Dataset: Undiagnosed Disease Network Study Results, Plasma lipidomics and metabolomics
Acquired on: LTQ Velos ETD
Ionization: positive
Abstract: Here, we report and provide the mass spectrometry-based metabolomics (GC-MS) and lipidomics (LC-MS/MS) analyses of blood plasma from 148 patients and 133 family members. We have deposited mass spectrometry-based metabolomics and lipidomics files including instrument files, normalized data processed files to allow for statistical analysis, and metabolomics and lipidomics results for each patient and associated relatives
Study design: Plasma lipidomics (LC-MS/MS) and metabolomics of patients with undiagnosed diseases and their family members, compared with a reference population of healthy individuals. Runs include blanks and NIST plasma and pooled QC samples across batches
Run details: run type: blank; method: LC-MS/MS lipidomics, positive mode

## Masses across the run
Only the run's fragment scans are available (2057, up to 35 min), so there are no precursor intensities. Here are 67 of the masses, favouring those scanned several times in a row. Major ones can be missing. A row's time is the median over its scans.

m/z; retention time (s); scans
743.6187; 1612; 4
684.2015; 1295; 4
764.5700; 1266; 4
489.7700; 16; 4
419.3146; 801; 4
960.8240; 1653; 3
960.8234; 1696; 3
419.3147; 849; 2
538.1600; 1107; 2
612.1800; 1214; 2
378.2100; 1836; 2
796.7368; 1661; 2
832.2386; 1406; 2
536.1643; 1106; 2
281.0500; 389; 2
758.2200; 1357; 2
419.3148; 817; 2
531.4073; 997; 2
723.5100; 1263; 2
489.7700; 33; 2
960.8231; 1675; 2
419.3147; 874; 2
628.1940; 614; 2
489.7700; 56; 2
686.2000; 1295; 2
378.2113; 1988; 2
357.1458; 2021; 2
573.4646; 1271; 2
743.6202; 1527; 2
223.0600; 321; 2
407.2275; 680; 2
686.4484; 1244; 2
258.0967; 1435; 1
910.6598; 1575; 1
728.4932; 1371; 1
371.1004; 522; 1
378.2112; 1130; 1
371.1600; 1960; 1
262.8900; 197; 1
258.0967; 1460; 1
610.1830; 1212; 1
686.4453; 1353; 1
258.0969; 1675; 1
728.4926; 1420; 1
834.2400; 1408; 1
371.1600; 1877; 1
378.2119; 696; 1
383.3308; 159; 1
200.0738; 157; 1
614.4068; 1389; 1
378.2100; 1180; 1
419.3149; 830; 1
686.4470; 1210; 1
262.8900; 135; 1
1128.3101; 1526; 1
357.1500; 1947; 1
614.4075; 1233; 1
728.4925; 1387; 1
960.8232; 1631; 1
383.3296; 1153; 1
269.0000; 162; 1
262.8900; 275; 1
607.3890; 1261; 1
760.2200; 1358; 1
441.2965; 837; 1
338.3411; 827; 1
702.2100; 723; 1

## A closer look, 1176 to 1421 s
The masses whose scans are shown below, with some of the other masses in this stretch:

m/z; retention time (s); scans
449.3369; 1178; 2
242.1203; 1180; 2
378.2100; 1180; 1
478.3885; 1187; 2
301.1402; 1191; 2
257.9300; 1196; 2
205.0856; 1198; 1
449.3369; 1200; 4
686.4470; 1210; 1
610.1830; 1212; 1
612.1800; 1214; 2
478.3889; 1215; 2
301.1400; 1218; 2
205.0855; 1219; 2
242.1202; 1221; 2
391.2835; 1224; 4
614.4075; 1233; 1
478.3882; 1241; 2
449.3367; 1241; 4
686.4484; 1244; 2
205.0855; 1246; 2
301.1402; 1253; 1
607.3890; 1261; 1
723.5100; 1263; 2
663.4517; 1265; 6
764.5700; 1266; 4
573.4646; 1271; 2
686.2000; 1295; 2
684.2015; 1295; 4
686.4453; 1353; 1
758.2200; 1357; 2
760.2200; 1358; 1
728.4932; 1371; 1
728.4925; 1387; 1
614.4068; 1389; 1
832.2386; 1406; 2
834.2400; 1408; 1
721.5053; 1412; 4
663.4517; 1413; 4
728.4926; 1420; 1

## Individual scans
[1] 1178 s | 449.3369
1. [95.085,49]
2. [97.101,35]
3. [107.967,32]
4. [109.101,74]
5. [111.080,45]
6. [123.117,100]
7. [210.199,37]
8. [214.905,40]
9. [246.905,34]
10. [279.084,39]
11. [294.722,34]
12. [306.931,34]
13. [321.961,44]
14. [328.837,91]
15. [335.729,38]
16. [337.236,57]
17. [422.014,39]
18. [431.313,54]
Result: Best ion formula, uncertain: C26H45N2O4+. This scan alone may not settle the call.

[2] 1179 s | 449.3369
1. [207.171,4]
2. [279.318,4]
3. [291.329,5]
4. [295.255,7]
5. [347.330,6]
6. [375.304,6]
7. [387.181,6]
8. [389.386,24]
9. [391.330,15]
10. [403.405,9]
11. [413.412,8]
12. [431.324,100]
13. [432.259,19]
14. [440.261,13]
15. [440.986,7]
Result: Best ion formula, uncertain: C26H45N2O4+.
Peak assignments:
  207.171: C9H23N2O3+
  347.330: C24H43O+
  391.330: C24H43N2O2+ (C2H2O2 lost)
  431.324: C26H43N2O3+ (H2O lost)

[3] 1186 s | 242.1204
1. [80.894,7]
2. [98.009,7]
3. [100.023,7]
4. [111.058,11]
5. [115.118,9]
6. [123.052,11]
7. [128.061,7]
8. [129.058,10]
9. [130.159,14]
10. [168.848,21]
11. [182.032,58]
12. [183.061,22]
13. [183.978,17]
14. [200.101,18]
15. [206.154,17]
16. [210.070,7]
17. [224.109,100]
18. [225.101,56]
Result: Best ion formula, uncertain: C12H20NO2S+. Some main peaks are unassigned, so the spectrum may be mixed.

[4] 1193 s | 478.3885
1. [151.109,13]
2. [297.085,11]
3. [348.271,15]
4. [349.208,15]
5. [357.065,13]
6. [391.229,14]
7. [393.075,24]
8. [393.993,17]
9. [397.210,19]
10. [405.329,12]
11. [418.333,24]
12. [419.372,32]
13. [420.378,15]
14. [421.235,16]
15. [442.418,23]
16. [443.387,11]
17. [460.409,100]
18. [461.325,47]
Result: Best ion formula, uncertain: C29H52NO4+. Some main peaks are unassigned, so the spectrum may be mixed.

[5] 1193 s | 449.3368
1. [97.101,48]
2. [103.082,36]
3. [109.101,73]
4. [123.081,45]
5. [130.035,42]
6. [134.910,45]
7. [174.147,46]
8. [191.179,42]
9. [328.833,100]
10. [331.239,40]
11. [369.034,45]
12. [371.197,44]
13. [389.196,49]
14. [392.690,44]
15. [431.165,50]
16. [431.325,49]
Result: Best ion formula, uncertain: C26H45N2O4+. This scan alone may not settle the call.

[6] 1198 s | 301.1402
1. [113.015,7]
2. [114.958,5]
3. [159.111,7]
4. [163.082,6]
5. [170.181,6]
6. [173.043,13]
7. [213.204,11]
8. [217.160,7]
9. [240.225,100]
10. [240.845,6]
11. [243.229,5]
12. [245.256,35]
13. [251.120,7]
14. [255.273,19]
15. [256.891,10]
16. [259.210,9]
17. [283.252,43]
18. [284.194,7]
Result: Composition C16H22NaO4+; not identified further. This ion alone may not settle the call.

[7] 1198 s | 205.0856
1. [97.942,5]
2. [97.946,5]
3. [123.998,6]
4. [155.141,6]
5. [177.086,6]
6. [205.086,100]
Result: Best ion formula, uncertain: C12H13O3+. This scan alone may not settle the call.

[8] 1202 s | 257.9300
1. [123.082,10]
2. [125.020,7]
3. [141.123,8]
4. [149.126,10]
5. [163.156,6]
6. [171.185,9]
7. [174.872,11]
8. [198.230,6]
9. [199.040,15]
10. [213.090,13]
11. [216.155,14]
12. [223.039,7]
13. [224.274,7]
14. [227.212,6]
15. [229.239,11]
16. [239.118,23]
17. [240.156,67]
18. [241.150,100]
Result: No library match. No formula scored well.

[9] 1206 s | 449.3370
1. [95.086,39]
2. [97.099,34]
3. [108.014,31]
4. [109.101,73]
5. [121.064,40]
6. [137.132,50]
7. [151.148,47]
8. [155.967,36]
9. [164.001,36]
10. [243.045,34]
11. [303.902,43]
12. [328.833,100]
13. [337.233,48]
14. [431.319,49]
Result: Best ion formula, uncertain: C26H45N2O4+. This scan alone may not settle the call.

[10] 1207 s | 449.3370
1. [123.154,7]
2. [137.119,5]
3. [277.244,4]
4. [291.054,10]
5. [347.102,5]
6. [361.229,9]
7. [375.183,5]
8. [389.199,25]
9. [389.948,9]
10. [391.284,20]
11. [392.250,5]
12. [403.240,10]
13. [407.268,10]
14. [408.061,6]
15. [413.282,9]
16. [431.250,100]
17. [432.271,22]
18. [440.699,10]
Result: Best ion formula, uncertain: C26H45N2O4+. This scan alone may not settle the call. Some main peaks are unassigned, so the spectrum may be mixed.

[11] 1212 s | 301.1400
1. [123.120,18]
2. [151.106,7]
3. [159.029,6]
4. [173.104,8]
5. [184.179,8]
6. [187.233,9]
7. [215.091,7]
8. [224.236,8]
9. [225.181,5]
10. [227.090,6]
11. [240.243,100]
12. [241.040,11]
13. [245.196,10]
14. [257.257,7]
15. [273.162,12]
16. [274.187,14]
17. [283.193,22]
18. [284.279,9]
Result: Composition C16H22NaO4+; not identified further. This ion alone may not settle the call.

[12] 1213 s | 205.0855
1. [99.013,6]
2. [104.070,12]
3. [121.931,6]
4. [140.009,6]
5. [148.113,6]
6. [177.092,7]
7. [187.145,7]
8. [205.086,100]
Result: Best ion formula, uncertain: C12H13O3+. This scan alone may not settle the call.

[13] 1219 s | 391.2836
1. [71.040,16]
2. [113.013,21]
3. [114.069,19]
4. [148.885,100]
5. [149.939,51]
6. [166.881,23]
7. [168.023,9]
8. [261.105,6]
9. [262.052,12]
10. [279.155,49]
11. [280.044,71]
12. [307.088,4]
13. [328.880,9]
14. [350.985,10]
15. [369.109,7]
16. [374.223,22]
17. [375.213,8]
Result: Best ion formula, uncertain: C24H39O4+. This scan alone may not settle the call. Some main peaks are unassigned, so the spectrum may be mixed.

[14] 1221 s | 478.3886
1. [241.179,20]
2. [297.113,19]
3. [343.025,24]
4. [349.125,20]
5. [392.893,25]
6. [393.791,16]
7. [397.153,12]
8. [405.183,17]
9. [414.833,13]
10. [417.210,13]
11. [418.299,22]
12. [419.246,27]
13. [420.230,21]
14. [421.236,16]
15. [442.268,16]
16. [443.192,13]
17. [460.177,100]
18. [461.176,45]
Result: Best ion formula, uncertain: C29H52NO4+. This scan alone may not settle the call. Some main peaks are unassigned, so the spectrum may be mixed.

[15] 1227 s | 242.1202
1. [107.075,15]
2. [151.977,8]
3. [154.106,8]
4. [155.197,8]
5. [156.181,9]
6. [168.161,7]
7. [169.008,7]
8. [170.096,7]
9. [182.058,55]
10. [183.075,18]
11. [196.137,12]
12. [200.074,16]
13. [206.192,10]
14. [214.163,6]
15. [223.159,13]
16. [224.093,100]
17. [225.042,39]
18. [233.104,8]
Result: Best ion formula, uncertain: C12H20NO2S+. This scan alone may not settle the call. Some main peaks are unassigned, so the spectrum may be mixed.

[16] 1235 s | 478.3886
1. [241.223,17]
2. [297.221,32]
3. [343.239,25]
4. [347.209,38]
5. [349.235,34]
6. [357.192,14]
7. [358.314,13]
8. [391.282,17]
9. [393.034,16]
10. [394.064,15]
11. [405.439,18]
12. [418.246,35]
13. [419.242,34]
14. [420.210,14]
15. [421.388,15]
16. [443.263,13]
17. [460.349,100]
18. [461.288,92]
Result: Best ion formula, uncertain: C29H52NO4+. Some main peaks are unassigned, so the spectrum may be mixed.

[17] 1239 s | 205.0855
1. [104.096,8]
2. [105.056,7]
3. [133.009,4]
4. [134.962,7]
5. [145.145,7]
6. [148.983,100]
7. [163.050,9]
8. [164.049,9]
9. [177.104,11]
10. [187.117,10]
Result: Best ion formula, uncertain: C12H13O3+. This scan alone may not settle the call. Some main peaks are unassigned, so the spectrum may be mixed.

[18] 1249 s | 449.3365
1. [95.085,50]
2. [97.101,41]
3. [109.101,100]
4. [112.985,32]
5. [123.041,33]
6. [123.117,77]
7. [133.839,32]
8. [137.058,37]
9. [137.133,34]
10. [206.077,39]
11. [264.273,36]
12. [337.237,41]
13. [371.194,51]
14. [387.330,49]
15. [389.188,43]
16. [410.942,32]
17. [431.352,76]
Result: Best ion formula, uncertain: C26H45N2O4+. This scan alone may not settle the call.

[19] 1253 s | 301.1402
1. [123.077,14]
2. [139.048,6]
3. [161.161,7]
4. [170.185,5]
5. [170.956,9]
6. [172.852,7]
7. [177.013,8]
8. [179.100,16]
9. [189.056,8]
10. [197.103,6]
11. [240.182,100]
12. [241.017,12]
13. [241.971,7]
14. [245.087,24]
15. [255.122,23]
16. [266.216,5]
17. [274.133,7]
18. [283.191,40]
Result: Composition C16H22NaO4+; not identified further. This ion alone may not settle the call.

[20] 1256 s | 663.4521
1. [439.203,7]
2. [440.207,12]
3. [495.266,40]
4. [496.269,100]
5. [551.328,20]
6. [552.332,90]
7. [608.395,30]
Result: [M+H]+ of C42H63O4P, probably Tris(2,4-di-tert-butylphenyl)phosphate, CC(C)(C)c1ccc(OP(=O)(Oc2ccc(C(C)(C)C)cc2C(C)(C)C)Oc2ccc(C(C)(C)C)cc2C(C)(C)C)c(C(C)(C)C)c1. Class: Organic phosphoric acids and derivatives.
Peak assignments:
  439.203: C26H32O4P+
  495.266: C30H40O4P+
  551.328: C34H48O4P+
  552.332: C34H49O4P+•
  608.395: C38H57O4P+•
Chance of each structure for C42H63O4P [M+H]+:
  Tris(2,4-di-tert-butylphenyl)phosphate, CC(C)(C)c1ccc(OP(=O)(Oc2ccc(C(C)(C)C)cc2C(C)(C)C)Oc2ccc(C(C)(C)C)cc2C(C)(C)C)c(C(C)(C)C)c1 82%
  none of these 18%

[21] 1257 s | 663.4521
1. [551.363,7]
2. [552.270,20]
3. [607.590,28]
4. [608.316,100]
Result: Composition C42H64O4P+; not identified further. This scan alone may not settle the call. Some main peaks are unassigned, so the spectrum may be mixed.

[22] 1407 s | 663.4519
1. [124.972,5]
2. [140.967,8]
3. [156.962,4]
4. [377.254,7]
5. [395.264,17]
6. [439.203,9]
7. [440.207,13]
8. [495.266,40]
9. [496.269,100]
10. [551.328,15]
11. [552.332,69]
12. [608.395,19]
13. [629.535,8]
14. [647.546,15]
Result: [M+H]+ of C42H63O4P, probably Tris(2,4-di-tert-butylphenyl)phosphate, CC(C)(C)c1ccc(OP(=O)(Oc2ccc(C(C)(C)C)cc2C(C)(C)C)Oc2ccc(C(C)(C)C)cc2C(C)(C)C)c(C(C)(C)C)c1.

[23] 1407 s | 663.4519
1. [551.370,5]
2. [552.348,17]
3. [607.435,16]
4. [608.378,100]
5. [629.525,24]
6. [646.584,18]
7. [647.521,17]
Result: Composition C42H64O4P+; not identified further. This scan alone may not settle the call. Some main peaks are unassigned, so the spectrum may be mixed.

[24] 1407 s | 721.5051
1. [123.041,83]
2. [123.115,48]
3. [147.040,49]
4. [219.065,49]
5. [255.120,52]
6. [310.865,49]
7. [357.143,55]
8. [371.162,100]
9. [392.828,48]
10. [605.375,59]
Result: Best ion formula, uncertain: C38H74O10P+. This scan alone may not settle the call.

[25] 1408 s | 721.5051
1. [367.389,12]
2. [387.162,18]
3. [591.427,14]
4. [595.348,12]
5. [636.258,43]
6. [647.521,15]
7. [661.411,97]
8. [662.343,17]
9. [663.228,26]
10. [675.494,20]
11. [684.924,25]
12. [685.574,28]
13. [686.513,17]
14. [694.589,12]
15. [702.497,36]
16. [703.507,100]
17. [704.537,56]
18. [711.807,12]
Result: Best ion formula, uncertain: C38H74O10P+. This scan alone may not settle the call.

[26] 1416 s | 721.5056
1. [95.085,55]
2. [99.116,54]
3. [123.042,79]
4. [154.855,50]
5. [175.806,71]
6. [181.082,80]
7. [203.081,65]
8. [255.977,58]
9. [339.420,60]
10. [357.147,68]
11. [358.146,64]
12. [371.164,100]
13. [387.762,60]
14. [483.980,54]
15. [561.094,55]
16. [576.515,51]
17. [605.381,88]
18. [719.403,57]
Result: Best ion formula, uncertain: C38H74O10P+. This scan alone may not settle the call.

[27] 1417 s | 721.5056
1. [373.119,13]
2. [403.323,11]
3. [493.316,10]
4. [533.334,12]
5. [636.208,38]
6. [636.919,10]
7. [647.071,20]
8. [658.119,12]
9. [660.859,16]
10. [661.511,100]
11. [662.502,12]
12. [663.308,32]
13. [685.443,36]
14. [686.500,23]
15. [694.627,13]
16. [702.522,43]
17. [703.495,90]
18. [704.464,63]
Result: Best ion formula, uncertain: C38H74O10P+. This scan alone may not settle the call.

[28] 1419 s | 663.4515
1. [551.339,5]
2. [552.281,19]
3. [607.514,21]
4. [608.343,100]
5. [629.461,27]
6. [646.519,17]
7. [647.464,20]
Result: Composition C42H64O4P+; not identified further. This scan alone may not settle the call. Some main peaks are unassigned, so the spectrum may be mixed.

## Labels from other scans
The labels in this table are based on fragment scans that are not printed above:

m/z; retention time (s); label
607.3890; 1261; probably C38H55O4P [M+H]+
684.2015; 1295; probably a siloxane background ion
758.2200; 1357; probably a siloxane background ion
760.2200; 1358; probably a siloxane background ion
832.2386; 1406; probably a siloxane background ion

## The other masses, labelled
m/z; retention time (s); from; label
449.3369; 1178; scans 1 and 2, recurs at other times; tentatively C26H45N2O4+ (perhaps background, or a peak's tail)
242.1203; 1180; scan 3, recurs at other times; tentatively C12H20NO2S+ (the spectrum may be mixed) (perhaps background, or a peak's tail)
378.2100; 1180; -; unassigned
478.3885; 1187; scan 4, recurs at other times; tentatively C29H52NO4+ (the spectrum may be mixed) (perhaps background, or a peak's tail)
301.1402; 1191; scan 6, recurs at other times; probably C16H22NaO4+ (perhaps background, or a peak's tail)
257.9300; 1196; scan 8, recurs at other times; unassigned (perhaps background, or a peak's tail)
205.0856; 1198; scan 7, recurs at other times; tentatively C12H13O3+ (perhaps background, or a peak's tail)
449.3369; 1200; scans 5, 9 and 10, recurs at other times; tentatively C26H45N2O4+ (perhaps background, or a peak's tail)
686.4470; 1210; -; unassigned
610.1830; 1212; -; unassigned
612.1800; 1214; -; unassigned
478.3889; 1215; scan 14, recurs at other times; tentatively C29H52NO4+ (the spectrum may be mixed) (perhaps background, or a peak's tail)
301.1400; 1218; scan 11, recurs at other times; probably C16H22NaO4+ (perhaps background, or a peak's tail)
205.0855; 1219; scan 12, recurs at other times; tentatively C12H13O3+ (perhaps background, or a peak's tail)
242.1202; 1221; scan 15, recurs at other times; tentatively C12H20NO2S+ (the spectrum may be mixed) (perhaps background, or a peak's tail)
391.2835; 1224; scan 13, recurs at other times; tentatively C24H39O4+ (the spectrum may be mixed) (perhaps background, or a peak's tail)
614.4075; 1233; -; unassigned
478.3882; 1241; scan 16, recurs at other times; tentatively C29H52NO4+ (the spectrum may be mixed) (perhaps background, or a peak's tail)
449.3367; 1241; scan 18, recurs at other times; tentatively C26H45N2O4+ (perhaps background, or a peak's tail)
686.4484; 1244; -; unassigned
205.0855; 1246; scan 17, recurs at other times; tentatively C12H13O3+ (the spectrum may be mixed) (perhaps background, or a peak's tail)
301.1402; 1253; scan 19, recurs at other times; probably C16H22NaO4+ (perhaps background, or a peak's tail)
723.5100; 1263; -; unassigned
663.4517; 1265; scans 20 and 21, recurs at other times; likely Tris(2,4-di-tert-butylphenyl)phosphate, C42H63O4P [M+H]+, usually a lab contaminant (perhaps background, or a peak's tail)
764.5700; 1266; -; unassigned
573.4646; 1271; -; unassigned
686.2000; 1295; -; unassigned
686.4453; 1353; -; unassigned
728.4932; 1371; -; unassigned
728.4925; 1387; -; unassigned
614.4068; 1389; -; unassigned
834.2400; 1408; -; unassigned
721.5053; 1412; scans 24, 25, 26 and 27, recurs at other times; tentatively C38H74O10P+ (perhaps background, or a peak's tail)
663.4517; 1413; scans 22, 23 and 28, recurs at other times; likely Tris(2,4-di-tert-butylphenyl)phosphate, C42H63O4P [M+H]+, usually a lab contaminant (perhaps background, or a peak's tail)
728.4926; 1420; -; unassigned